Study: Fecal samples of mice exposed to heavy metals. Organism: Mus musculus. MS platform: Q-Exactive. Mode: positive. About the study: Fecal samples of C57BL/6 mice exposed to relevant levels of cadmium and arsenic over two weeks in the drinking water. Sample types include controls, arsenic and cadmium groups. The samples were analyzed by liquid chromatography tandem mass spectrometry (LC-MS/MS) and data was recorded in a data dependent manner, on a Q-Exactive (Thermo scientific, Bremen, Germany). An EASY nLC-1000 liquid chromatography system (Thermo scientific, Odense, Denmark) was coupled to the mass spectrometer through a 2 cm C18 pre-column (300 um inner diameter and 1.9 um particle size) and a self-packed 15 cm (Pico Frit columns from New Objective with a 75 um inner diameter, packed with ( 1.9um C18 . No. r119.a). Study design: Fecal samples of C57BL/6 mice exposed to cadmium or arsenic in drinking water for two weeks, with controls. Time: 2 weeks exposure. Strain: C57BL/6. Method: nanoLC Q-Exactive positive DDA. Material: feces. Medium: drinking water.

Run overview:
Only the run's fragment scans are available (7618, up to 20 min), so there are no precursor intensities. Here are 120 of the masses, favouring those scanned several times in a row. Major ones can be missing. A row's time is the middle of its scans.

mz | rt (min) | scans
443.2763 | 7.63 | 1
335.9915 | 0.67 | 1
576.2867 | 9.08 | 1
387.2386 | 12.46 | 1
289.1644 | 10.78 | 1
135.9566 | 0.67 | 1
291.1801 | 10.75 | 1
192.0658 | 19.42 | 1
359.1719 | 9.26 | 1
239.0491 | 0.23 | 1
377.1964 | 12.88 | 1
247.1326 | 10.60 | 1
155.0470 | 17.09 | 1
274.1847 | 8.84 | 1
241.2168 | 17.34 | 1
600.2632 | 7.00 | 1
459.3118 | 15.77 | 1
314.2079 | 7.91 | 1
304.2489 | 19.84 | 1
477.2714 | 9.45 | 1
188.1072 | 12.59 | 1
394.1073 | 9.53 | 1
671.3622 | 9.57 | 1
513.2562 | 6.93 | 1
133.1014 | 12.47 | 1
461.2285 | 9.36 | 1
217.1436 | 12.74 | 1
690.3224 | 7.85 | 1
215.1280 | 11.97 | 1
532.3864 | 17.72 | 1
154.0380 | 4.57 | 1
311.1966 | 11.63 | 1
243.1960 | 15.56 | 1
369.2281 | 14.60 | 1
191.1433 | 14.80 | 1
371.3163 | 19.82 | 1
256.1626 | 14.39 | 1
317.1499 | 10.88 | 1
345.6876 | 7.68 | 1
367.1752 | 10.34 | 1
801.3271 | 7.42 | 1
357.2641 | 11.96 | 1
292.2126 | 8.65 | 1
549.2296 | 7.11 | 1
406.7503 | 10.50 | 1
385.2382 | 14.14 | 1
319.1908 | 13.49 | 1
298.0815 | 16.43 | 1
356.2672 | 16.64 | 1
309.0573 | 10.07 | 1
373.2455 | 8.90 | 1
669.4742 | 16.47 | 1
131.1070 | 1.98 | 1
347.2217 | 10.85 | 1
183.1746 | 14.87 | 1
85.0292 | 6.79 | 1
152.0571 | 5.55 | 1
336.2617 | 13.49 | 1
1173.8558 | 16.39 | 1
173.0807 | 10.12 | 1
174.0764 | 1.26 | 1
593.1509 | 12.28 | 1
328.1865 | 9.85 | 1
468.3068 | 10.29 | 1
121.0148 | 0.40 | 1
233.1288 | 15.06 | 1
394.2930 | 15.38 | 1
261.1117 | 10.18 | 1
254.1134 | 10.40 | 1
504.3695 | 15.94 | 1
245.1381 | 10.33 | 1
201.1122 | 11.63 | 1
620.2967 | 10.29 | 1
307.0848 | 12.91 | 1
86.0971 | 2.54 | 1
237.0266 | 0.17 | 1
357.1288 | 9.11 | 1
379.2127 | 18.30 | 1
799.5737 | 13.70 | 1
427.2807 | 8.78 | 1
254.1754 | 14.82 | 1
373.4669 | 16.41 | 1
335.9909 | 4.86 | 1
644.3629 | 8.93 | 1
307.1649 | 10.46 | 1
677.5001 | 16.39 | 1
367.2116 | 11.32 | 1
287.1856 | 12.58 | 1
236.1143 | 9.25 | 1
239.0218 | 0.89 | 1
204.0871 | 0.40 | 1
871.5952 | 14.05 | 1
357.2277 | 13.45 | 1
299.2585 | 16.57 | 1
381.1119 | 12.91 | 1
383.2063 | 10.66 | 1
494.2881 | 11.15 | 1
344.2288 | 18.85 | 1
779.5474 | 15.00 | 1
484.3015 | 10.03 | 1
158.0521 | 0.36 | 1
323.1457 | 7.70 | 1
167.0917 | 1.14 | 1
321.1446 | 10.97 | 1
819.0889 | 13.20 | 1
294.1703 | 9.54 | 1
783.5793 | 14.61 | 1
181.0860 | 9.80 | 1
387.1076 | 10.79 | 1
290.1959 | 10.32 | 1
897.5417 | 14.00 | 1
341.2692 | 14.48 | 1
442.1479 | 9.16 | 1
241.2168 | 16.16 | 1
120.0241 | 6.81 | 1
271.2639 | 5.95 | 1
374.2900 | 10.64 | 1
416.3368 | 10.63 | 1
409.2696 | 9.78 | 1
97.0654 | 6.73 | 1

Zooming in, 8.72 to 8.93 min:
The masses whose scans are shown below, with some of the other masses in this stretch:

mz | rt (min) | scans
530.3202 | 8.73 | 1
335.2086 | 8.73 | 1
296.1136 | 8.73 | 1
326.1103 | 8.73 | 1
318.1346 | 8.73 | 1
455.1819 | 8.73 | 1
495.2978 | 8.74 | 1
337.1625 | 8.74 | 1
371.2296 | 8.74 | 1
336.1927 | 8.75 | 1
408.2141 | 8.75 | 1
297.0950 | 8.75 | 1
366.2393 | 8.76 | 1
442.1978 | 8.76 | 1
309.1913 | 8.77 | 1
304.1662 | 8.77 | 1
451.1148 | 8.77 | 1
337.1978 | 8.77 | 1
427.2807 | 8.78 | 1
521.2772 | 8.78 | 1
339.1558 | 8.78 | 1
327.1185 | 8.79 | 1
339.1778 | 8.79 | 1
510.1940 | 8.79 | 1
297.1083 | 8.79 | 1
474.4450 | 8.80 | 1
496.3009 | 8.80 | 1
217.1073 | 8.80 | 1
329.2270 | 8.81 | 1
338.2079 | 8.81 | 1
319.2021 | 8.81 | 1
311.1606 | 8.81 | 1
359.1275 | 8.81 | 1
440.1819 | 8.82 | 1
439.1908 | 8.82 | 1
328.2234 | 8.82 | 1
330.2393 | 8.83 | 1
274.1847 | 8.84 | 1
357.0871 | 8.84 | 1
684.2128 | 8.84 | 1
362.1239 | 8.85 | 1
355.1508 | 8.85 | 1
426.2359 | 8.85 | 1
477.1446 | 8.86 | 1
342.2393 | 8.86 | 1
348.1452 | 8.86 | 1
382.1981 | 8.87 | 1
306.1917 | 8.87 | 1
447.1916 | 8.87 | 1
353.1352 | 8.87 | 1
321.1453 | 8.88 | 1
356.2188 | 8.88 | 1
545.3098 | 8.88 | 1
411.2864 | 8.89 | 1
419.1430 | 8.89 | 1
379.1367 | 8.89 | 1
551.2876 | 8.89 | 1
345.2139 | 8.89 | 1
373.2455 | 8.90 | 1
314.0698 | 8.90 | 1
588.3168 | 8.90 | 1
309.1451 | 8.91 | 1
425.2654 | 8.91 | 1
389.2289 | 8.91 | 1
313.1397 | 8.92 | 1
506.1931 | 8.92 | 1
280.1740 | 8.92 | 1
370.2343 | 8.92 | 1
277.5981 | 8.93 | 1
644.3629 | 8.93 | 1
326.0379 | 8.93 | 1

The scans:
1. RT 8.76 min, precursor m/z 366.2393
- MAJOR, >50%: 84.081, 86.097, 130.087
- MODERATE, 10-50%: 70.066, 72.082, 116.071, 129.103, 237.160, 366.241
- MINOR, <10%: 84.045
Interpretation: C19H32N3O4+; most likely C19H31N3O4 as [M+H]+. No structure assigned. A better scan would help confirm this. Estimated probability 0.74.
Structure candidates for C19H31N3O4 [M+H]+, most likely first:
  COc1cc(CCC(=O)NCCCCNCCCNC(C)=O)ccc1O (in silico) 0.15
  something else 0.85
Peak assignments:
  70.066 C4H8N+
  72.082 C4H10N+
  84.045 C4H6NO+
  84.081 C5H10N+
  86.097 C5H12N+
  116.071 C5H10NO2+
  129.103 C6H13N2O+
  130.087 C6H12NO2+
  237.160 C13H21N2O2+
  366.241 C19H32N3O4+ precursor

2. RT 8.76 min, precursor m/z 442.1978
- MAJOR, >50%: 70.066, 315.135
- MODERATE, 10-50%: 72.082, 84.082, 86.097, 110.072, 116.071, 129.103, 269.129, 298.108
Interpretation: C23H28N3O6+; most likely C23H27N3O6 as [M+H]+. No structure assigned. Estimated probability 0.97. Class: Carboxylic acids and derivatives.
Structure candidates for C23H27N3O6 [M+H]+, most likely first:
  CC(C)C1NC(=O)C(N)Cc2ccc(O)c(c2)Oc2ccc(cc2)CC(C(=O)O)NC1=O (in silico) 0.17
  CCCC1NC(=O)C(N)Cc2ccc(O)c(c2)Oc2ccc(cc2)CC(C(=O)O)NC1=O (in silico) 0.03
  something else 0.80
Peak assignments:
  70.066 C4H8N+
  72.082 C4H10N+
  84.082 C5H10N+
  86.097 C5H12N+
  110.072 C5H8N3+
  116.071 C5H10NO2+
  129.103 C6H13N2O+
  269.129 C16H17N2O2+
  298.108 C17H16NO4+
  315.135 C17H19N2O4+

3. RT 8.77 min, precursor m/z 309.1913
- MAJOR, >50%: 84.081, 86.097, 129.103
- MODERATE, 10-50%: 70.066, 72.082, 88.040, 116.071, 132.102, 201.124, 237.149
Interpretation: Fragments with one fitting formula: 116.071 C5H10NO2+, 88.040 C3H6NO2+, 86.097 C5H12N+, 84.081 C5H10N+, 72.082 C4H10N+, 70.066 C4H8N+. Possible markers: 86.097 (leucine or isoleucine immonium), 84.081 (lysine or pipecolate immonium), 70.066 (proline immonium).

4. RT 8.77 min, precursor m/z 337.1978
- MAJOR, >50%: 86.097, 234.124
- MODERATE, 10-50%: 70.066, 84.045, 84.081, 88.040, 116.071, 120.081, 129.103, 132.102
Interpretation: Fragments with one fitting formula: 120.081 C8H10N+, 116.071 C5H10NO2+, 88.040 C3H6NO2+, 86.097 C5H12N+, 84.081 C5H10N+, 84.045 C4H6NO+, 70.066 C4H8N+. Possible markers: 120.081 (phenylalanine immonium), 86.097 (leucine or isoleucine immonium), 84.081 (lysine or pipecolate immonium).

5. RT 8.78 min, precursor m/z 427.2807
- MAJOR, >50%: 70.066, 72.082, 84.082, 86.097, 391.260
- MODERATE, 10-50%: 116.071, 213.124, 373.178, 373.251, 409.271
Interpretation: C22H39N2O6+; most likely C22H38N2O6 as [M+H]+. No structure assigned. Estimated probability 0.93. Class: Carboxylic acids and derivatives.
Peak assignments:
  70.066 C4H8N+
  72.082 C4H10N+
  84.082 C5H10N+
  86.097 C5H12N+
  116.071 C5H10NO2+
  213.124 C10H17N2O3+
  373.251 C22H33N2O3+
  391.260 C22H35N2O4+
  409.271 C22H37N2O5+

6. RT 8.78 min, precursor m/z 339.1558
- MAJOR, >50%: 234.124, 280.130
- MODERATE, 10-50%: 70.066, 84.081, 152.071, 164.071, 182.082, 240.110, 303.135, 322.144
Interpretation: Ion formula probably C16H23N2O6+. Another ion of the same compound would help confirm this.

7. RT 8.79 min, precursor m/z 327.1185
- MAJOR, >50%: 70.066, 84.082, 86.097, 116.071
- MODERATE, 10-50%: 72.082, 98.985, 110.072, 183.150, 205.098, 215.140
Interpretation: Candidate ion formulas, none certain: C14H19N2O7+ 0.23. Fragments with one fitting formula: 116.071 C5H10NO2+, 110.072 C5H8N3+, 86.097 C5H12N+, 84.082 C5H10N+, 72.082 C4H10N+, 70.066 C4H8N+. Possible markers: 110.072 (histidine immonium), 86.097 (leucine or isoleucine immonium), 84.082 (lysine or pipecolate immonium).

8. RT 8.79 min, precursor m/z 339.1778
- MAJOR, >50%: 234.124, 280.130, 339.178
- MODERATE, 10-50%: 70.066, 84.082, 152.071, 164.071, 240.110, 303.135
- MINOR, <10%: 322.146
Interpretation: Fragments with one fitting formula: 84.082 C5H10N+, 70.066 C4H8N+. Possible markers: 84.082 (lysine or pipecolate immonium).

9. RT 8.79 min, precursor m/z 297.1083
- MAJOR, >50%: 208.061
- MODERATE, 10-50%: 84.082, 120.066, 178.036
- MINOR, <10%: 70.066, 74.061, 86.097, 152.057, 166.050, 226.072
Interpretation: C13H17N2O6+; most likely C13H16N2O6 as [M+H]+. No structure assigned. Estimated probability 0.86.
Peak assignments:
  70.066 C4H8N+
  74.061 C3H8NO+
  84.082 C5H10N+
  86.097 C5H12N+
  120.066 C4H10NO3+
  166.050 C8H8NO3+
  178.036 C5H8NO6+
  208.061 C10H10NO4+
  226.072 C10H12NO5+

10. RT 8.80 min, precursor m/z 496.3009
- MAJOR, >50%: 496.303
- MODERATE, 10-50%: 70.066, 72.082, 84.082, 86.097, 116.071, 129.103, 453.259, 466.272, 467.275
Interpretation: Candidate ion formulas, none certain: C29H42N3O2S+ 0.10. Fragments with one fitting formula: 116.071 C5H10NO2+, 86.097 C5H12N+, 84.082 C5H10N+, 72.082 C4H10N+, 70.066 C4H8N+. Possible markers: 86.097 (leucine or isoleucine immonium), 84.082 (lysine or pipecolate immonium), 70.066 (proline immonium).

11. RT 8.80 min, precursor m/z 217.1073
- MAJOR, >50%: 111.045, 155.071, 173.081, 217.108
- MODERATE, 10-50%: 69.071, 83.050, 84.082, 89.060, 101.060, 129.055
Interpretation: Fragments with one fitting formula: 129.055 C6H9O3+, 111.045 C6H7O2+, 101.060 C5H9O2+, 89.060 C4H9O2+, 84.082 C5H10N+, 83.050 C5H7O+, 69.071 C5H9+. Possible markers: 89.060 (polyethylene glycol unit), 84.082 (lysine or pipecolate immonium).

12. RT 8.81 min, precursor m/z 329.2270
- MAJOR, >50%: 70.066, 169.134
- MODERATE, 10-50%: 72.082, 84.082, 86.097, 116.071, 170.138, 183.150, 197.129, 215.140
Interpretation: Fragments with one fitting formula: 116.071 C5H10NO2+, 86.097 C5H12N+, 84.082 C5H10N+, 72.082 C4H10N+, 70.066 C4H8N+. Possible markers: 86.097 (leucine or isoleucine immonium), 84.082 (lysine or pipecolate immonium), 70.066 (proline immonium).

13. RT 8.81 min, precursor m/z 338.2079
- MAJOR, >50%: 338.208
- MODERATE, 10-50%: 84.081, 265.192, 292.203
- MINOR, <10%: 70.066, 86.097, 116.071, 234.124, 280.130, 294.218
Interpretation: C17H28N3O4+; most likely C17H27N3O4 as [M+H]+. No structure assigned. Estimated probability 0.80.
Peak assignments:
  70.066 C4H8N+
  84.081 C5H10N+
  86.097 C5H12N+
  116.071 C5H10NO2+
  234.124 C12H16N3O2+
  265.192 C15H25N2O2+
  280.130 C13H18N3O4+
  292.203 C16H26N3O2+
  294.218 C16H28N3O2+
  338.208 C17H28N3O4+ precursor

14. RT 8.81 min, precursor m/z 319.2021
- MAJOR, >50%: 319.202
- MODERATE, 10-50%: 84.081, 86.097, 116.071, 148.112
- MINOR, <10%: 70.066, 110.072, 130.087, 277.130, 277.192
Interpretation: Ion formula probably C18H27N2O3+. A better scan would help confirm this. Estimated probability 0.89.
Peak assignments:
  70.066 C4H8N+
  84.081 C5H10N+
  86.097 C5H12N+
  116.071 C5H10NO2+
  130.087 C6H12NO2+
  148.112 C10H14N+
  277.192 C16H25N2O2+
  319.202 C18H27N2O3+ precursor

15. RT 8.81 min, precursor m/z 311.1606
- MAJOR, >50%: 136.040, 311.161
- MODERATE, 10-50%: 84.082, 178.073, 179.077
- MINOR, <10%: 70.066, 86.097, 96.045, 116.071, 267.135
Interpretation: Ion formula probably C15H23N2O5+. Another ion of the same compound would help confirm this. Estimated probability 0.70.
Peak assignments:
  70.066 C4H8N+
  84.082 C5H10N+
  86.097 C5H12N+
  96.045 C5H6NO+
  116.071 C5H10NO2+
  136.040 C7H6NO2+
  178.073 C6H12NO5+
  267.135 C13H19N2O4+
  311.161 C15H23N2O5+ precursor

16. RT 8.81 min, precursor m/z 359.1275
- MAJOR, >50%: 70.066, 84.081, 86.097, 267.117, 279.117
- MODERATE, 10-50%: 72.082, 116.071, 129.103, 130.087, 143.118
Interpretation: Candidate ion formulas, none certain: C15H23N2O6S+ 0.50. Top candidate: [M+H]+ of C15H22N2O6S. If C15H23N2O6S+: assigned ions: 279.117 C14H19N2O2S+, 267.117 C13H19N2O2S+, 143.118 C7H15N2O+, 130.087 C6H12NO2+, 129.103 C6H13N2O+, 116.071 C5H10NO2+, 86.097 C5H12N+, 84.081 C5H10N+, 72.082 C4H10N+, 70.066 C4H8N+.

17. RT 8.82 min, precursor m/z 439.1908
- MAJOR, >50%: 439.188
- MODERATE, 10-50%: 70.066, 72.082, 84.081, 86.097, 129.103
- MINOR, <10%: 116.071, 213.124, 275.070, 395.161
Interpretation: Fragments with one fitting formula: 116.071 C5H10NO2+, 86.097 C5H12N+, 84.081 C5H10N+, 72.082 C4H10N+, 70.066 C4H8N+. Possible markers: 84.081 (lysine or pipecolate immonium), 70.066 (proline immonium).

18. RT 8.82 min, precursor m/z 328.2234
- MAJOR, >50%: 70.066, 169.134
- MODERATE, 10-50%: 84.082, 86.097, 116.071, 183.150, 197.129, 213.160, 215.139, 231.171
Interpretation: C16H30N3O4+; most likely C16H29N3O4 as [M+H]+. No structure assigned. Estimated probability 0.96.
Structure candidates for C16H29N3O4 [M+H]+, most likely first:
  Ile-Pro-Val, CCC(C)C(N)C(=O)N1CCCC1C(=O)NC(C(=O)O)C(C)C 0.28
  Leu-Pro-Val, CC(C)CC(N)C(=O)N1CCCC1C(=O)NC(C(=O)O)C(C)C 0.10
  CCC(C)C(NC(=O)C1CCCN1C(=O)C(N)C(C)C)C(=O)O 0.03
  something else 0.59
Peak assignments:
  70.066 C4H8N+
  84.082 C5H10N+
  86.097 C5H12N+
  116.071 C5H10NO2+
  169.134 C9H17N2O+
  183.150 C10H19N2O+
  197.129 C10H17N2O2+
  213.160 C11H21N2O2+
  215.139 C10H19N2O3+
  231.171 C11H23N2O3+

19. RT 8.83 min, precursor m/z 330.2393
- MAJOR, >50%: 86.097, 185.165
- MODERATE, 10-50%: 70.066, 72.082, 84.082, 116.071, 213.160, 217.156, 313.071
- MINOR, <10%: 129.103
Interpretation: C16H32N3O4+; most likely C16H31N3O4 as [M+H]+. No structure assigned. Estimated probability 0.96.
Structure candidates for C16H31N3O4 [M+H]+, most likely first:
  Leu-Val-Val, CC(C)CC(N)C(=O)NC(C(=O)NC(C(=O)O)C(C)C)C(C)C 0.11
  Ile-Val-Val, CCC(C)C(N)C(=O)NC(C(=O)NC(C(=O)O)C(C)C)C(C)C 0.05
  Val-Ile-Val, CCC(C)C(NC(=O)C(N)C(C)C)C(=O)NC(C(=O)O)C(C)C 0.05
  Val-Leu-Val, CC(C)CC(NC(=O)C(N)C(C)C)C(=O)NC(C(=O)O)C(C)C 0.03
  something else 0.76
Peak assignments:
  70.066 C4H8N+
  72.082 C4H10N+
  84.082 C5H10N+
  86.097 C5H12N+
  116.071 C5H10NO2+
  129.103 C6H13N2O+
  185.165 C10H21N2O+
  213.160 C11H21N2O2+
  217.156 C10H21N2O3+

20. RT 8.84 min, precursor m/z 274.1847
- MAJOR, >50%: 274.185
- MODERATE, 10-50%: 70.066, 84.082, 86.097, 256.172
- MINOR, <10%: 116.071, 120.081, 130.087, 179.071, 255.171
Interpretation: Ion formula probably C13H25N2O4+. What was isolated is the M+1 isotope of that ion. Estimated probability 0.57.

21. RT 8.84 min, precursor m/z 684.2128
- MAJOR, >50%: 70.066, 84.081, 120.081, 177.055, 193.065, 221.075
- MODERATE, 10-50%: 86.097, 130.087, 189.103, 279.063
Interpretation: C27H38N7O10S2+; most likely C27H37N7O10S2 as [M+H]+. No structure assigned. Estimated probability 0.77.
Structure candidates for C27H37N7O10S2 [M+H]+, most likely first:
  CC1NC(=O)C(CC(N)=O)NC(=O)C(CCC(=O)O)NC(=O)C(Cc2ccccc2)NC(=O)C(N)CSSCC(C(=O)O)NC1=O (in silico) 0.13
  something else 0.87
Peak assignments:
  70.066 C4H8N+
  84.081 C5H10N+
  86.097 C5H12N+
  120.081 C8H10N+
  130.087 C6H12NO2+
  177.055 C10H9O3+
  189.103 C11H13N2O+
  221.075 C11H13N2OS+

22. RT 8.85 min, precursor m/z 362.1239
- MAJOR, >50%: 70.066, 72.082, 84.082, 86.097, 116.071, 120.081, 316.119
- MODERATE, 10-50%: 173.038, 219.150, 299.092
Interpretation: [M+H]+ of C18H19NO7; probably O=C(O)C(Cc1ccc(O)cc1)NC(Cc1ccc(O)c(O)c1)C(=O)O or a near isomer. Estimated probability 0.76. Class: Carboxylic acids and derivatives.
Structure candidates for C18H19NO7 [M+H]+, most likely first:
  O=C(O)C(Cc1ccc(O)cc1)NC(Cc1ccc(O)c(O)c1)C(=O)O 0.26
  something else 0.74
Peak assignments:
  70.066 C4H8N+
  72.082 C4H10N+
  84.082 C5H10N+
  86.097 C5H12N+
  116.071 C5H10NO2+
  120.081 C8H10N+
  299.092 C17H15O5+
  316.119 C17H18NO5+

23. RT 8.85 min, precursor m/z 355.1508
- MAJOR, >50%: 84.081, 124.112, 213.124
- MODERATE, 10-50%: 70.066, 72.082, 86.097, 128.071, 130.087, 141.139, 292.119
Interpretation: Ion formula probably C16H23N2O7+. Another ion of the same compound would help confirm this. Estimated probability 0.60.
Peak assignments:
  70.066 C4H8N+
  72.082 C4H10N+
  84.081 C5H10N+
  86.097 C5H12N+
  124.112 C8H14N+
  128.071 C6H10NO2+
  130.087 C6H12NO2+
  141.139 C8H17N2+
  213.124 C10H17N2O3+
  292.119 C15H18NO5+

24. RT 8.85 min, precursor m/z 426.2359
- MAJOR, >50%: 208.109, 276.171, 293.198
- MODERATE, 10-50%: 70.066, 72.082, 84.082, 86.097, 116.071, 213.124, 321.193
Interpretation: Fragments with one fitting formula: 116.071 C5H10NO2+, 86.097 C5H12N+, 84.082 C5H10N+, 72.082 C4H10N+, 70.066 C4H8N+. Possible markers: 86.097 (leucine or isoleucine immonium), 84.082 (lysine or pipecolate immonium), 70.066 (proline immonium).

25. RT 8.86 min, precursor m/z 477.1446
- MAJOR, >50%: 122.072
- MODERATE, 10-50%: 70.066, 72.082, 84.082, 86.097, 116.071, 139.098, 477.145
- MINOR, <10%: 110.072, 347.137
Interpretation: Ion formula probably C21H25N4O7S+. Estimated probability 0.61.
Structure candidates for C21H24N4O7S [M+H]+, most likely first:
  Acefurtiamine, CC(=O)OCC(=O)OCCC(SC(=O)c1ccco1)=C(C)N(C=O)Cc1cnc(C)nc1N 0.21
  something else 0.79
Peak assignments:
  70.066 C4H8N+
  72.082 C4H10N+
  84.082 C5H10N+
  86.097 C5H12N+
  110.072 C5H8N3+
  116.071 C5H10NO2+
  122.072 C6H8N3+
  139.098 C6H11N4+
  347.137 C16H19N4O5+
  477.145 C21H25N4O7S+ precursor

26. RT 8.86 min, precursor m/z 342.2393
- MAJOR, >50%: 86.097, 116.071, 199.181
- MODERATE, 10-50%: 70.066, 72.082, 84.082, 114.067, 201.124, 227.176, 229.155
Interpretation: [M+H]+ of C17H31N3O4; a weak lead is Ile-Ile-Pro, CCC(C)C(N)C(=O)NC(C(=O)N1CCCC1C(=O)O)C(C)CC or something close to it. Estimated probability 0.52. Class: Carboxylic acids and derivatives.
Structure candidates for C17H31N3O4 [M+H]+, most likely first:
  Ile-Ile-Pro, CCC(C)C(N)C(=O)NC(C(=O)N1CCCC1C(=O)O)C(C)CC 0.22
  Ile-Leu-Pro, CCC(C)C(N)C(=O)NC(CC(C)C)C(=O)N1CCCC1C(=O)O 0.08
  Leu-Ile-Pro, CCC(C)C(NC(=O)C(N)CC(C)C)C(=O)N1CCCC1C(=O)O 0.05
  Leu-Leu-Pro, CC(C)CC(N)C(=O)NC(CC(C)C)C(=O)N1CCCC1C(=O)O 0.05
  something else 0.60
Peak assignments:
  70.066 C4H8N+
  72.082 C4H10N+
  84.082 C5H10N+
  86.097 C5H12N+
  114.067 C4H8N3O+
  116.071 C5H10NO2+
  199.181 C11H23N2O+
  201.124 C9H17N2O3+
  227.176 C12H23N2O2+
  229.155 C11H21N2O3+

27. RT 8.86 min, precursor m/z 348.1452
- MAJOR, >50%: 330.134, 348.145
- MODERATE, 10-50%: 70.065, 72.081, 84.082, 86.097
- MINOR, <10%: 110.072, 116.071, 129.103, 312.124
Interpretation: C18H22NO6+; most likely C18H21NO6 as [M+H]+. No structure assigned. A better scan would help confirm this. Estimated probability 0.72.
Peak assignments:
  70.065 C4H8N+
  72.081 C4H10N+
  84.082 C5H10N+
  86.097 C5H12N+
  116.071 C5H10NO2+
  312.124 C18H18NO4+
  330.134 C18H20NO5+
  348.145 C18H22NO6+ precursor

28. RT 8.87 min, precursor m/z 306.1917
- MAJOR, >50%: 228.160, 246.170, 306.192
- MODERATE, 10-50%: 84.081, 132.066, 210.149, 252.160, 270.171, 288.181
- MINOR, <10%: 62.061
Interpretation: C14H28NO6+; most likely C14H27NO6 as [M+H]+. No structure assigned. Estimated probability 0.98.
Peak assignments:
  62.061 C2H8NO+
  84.081 C5H10N+
  132.066 C5H10NO3+
  210.149 C12H20NO2+
  228.160 C12H22NO3+
  246.170 C12H24NO4+
  252.160 C14H22NO3+
  270.171 C14H24NO4+
  288.181 C14H26NO5+
  306.192 C14H28NO6+ precursor

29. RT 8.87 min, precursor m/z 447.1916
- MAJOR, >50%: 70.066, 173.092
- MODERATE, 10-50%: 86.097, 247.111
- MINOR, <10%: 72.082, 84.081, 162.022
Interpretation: Ion formula probably C18H31N4O7S+. Estimated probability 0.51.
Peak assignments:
  70.066 C4H8N+
  72.082 C4H10N+
  84.081 C5H10N+
  86.097 C5H12N+
  162.022 C5H8NO3S+
  173.092 C7H13N2O3+
  247.111 C10H19N2O3S+

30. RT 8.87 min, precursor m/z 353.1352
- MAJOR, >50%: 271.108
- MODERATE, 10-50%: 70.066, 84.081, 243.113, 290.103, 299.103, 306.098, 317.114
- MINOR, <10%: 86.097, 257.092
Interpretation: The ion is C16H21N2O7+. Estimated probability 0.93.
Peak assignments:
  70.066 C4H8N+
  84.081 C5H10N+
  86.097 C5H12N+
  243.113 C14H15N2O2+
  257.092 C14H13N2O3+
  271.108 C15H15N2O3+
  290.103 C15H16NO5+
  299.103 C16H15N2O4+
  306.098 C15H16NO6+
  317.114 C16H17N2O5+

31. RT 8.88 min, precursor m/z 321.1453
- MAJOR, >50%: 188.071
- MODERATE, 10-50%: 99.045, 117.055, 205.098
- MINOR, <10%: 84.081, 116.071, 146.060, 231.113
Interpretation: C16H21N2O5+; most likely C16H20N2O5 as [M+H]+. No structure assigned. Estimated probability 0.93.
Structure candidates for C16H20N2O5 [M+H]+, most likely first:
  NC(Cc1cn(C2CC(O)C(CO)O2)c2ccccc12)C(=O)O (in silico) 0.19
  something else 0.81
Peak assignments:
  84.081 C5H10N+
  99.045 C5H7O2+
  116.071 C5H10NO2+
  117.055 C5H9O3+
  146.060 C9H8NO+
  188.071 C11H10NO2+
  205.098 C11H13N2O2+
  231.113 C13H15N2O2+

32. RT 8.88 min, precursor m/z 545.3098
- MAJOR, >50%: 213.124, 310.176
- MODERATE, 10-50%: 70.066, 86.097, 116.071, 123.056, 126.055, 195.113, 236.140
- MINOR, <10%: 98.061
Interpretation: Ion formula probably C27H41N6O6+. Estimated probability 0.64.
Peak assignments:
  70.066 C4H8N+
  86.097 C5H12N+
  98.061 C5H8NO+
  116.071 C5H10NO2+
  123.056 C6H7N2O+
  126.055 C6H8NO2+
  195.113 C10H15N2O2+
  213.124 C10H17N2O3+
  236.140 C12H18N3O2+

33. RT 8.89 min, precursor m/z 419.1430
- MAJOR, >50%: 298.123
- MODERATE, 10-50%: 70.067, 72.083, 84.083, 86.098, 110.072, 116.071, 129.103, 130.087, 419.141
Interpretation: Fragments with one fitting formula: 116.071 C5H10NO2+, 110.072 C5H8N3+.

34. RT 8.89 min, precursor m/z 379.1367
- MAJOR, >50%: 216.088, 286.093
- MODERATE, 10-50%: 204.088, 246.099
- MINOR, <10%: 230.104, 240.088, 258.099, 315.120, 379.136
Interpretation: C15H19N6O6+; most likely C15H18N6O6 as [M+H]+. No structure assigned. Estimated probability 0.91.
Structure candidates for C15H18N6O6 [M+H]+, most likely first:
  COC(=O)NC(C(=O)O)C(O)Cc1c(C)nc2n(C)c3nc[nH]c3c(=O)n12 (in silico) 0.22
  something else 0.78
Peak assignments:
  216.088 C9H14NO5+
  286.093 C10H14N4O6+•
  315.120 C14H15N6O3+
  379.136 C15H19N6O6+ precursor

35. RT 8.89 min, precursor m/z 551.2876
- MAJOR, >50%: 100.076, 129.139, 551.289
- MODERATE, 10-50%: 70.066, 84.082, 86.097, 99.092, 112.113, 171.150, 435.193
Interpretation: Candidate ion formulas, none certain: C30H39N4O6+ 0.54. Top candidate: [M+H]+ of C30H38N4O6. If C30H39N4O6+: fragment formulas: 435.193 C25H27N2O5+, 171.150 C9H19N2O+, 129.139 C7H17N2+, 112.113 C7H14N+, 100.076 C5H10NO+, 99.092 C5H11N2+, 86.097 C5H12N+, 84.082 C5H10N+, 70.066 C4H8N+.

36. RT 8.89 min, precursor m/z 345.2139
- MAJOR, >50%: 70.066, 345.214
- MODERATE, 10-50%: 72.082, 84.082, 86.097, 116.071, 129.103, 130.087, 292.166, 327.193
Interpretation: C15H29N4O5+; most likely C15H28N4O5 as [M+H]+. No structure assigned. A better scan would help confirm this. Estimated probability 0.91.
Peak assignments:
  70.066 C4H8N+
  72.082 C4H10N+
  84.082 C5H10N+
  86.097 C5H12N+
  116.071 C5H10NO2+
  129.103 C6H13N2O+
  130.087 C6H12NO2+
  292.166 C15H22N3O3+
  345.214 C15H29N4O5+ precursor

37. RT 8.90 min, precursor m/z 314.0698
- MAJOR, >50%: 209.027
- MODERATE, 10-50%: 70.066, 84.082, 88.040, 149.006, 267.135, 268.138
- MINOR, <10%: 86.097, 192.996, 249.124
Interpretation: C13H16NO6S+; most likely C13H15NO6S as [M+H]+. No structure assigned. Estimated probability 0.81.
Peak assignments:
  70.066 C4H8N+
  84.082 C5H10N+
  86.097 C5H12N+
  88.040 C3H6NO2+
  149.006 C8H5OS+
  192.996 C9H5O3S+
  209.027 C10H9O3S+

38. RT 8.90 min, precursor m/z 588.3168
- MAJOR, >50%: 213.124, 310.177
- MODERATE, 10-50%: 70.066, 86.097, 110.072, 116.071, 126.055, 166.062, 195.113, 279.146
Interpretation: Fragments with one fitting formula: 116.071 C5H10NO2+, 110.072 C5H8N3+, 86.097 C5H12N+, 70.066 C4H8N+. Possible markers: 70.066 (proline immonium).

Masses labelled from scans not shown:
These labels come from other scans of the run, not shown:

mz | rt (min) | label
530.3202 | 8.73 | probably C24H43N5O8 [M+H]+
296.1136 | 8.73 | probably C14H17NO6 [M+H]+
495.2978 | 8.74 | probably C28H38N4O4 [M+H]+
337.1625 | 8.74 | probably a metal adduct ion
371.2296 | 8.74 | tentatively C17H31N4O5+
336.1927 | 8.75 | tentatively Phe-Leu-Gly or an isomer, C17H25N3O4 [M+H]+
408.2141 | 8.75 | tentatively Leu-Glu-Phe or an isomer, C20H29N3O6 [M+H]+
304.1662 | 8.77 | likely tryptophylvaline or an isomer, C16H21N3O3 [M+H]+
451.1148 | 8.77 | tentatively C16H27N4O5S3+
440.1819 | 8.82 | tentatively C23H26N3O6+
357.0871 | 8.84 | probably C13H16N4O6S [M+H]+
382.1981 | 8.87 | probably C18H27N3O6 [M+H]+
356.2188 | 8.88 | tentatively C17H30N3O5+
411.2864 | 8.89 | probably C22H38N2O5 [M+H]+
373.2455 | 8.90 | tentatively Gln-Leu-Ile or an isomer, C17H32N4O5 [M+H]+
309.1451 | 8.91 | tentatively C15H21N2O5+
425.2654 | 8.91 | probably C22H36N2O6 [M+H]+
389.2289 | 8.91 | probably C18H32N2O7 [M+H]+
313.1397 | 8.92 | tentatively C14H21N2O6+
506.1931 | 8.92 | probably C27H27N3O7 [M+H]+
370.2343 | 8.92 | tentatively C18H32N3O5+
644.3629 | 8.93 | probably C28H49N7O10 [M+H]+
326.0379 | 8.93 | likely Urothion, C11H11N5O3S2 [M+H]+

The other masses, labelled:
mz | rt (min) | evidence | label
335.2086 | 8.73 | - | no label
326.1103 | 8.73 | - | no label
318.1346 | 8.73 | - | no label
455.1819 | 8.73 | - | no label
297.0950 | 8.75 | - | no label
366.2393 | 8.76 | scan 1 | probably C19H31N3O4 [M+H]+
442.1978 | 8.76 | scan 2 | probably C23H27N3O6 [M+H]+
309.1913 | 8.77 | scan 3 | no label
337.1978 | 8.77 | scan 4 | no label
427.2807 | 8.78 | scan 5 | probably C22H38N2O6 [M+H]+
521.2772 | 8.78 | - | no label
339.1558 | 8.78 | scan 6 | tentatively C16H23N2O6+
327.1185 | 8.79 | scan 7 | no label
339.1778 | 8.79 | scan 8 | no label
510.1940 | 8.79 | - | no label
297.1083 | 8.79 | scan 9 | probably C13H16N2O6 [M+H]+
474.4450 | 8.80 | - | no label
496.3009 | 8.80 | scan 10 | no label
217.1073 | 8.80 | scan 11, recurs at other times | no label (perhaps background, or a peak's tail)
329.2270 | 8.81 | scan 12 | no label
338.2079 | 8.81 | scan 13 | probably C17H27N3O4 [M+H]+
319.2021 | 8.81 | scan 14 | tentatively C18H27N2O3+
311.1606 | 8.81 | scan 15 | tentatively C15H23N2O5+
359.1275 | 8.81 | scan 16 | no label
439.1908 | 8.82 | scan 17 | no label
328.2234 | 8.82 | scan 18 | probably C16H29N3O4 [M+H]+
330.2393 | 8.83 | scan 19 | probably C16H31N3O4 [M+H]+
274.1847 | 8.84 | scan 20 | perhaps an isotope peak of C13H25N2O4+
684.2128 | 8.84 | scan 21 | probably C27H37N7O10S2 [M+H]+
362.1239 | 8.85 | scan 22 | likely O=C(O)C(Cc1ccc(O)cc1)NC(Cc1ccc(O)c(O)c1)C(=O)O or an isomer, C18H19NO7 [M+H]+
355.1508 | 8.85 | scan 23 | tentatively C16H23N2O7+
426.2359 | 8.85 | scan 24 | no label
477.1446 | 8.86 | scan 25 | tentatively C21H25N4O7S+
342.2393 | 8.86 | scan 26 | tentatively Ile-Ile-Pro or an isomer, C17H31N3O4 [M+H]+
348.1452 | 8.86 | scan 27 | probably C18H21NO6 [M+H]+
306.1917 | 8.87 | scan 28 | probably C14H27NO6 [M+H]+
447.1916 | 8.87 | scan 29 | tentatively C18H31N4O7S+
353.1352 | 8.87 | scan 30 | C16H21N2O7+
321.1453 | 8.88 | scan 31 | probably C16H20N2O5 [M+H]+
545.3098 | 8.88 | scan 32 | tentatively C27H41N6O6+
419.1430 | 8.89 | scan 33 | no label
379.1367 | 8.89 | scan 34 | probably C15H18N6O6 [M+H]+
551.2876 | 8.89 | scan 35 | no label
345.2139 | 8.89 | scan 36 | probably C15H28N4O5 [M+H]+
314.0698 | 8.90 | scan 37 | probably C13H15NO6S [M+H]+
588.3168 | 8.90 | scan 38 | no label
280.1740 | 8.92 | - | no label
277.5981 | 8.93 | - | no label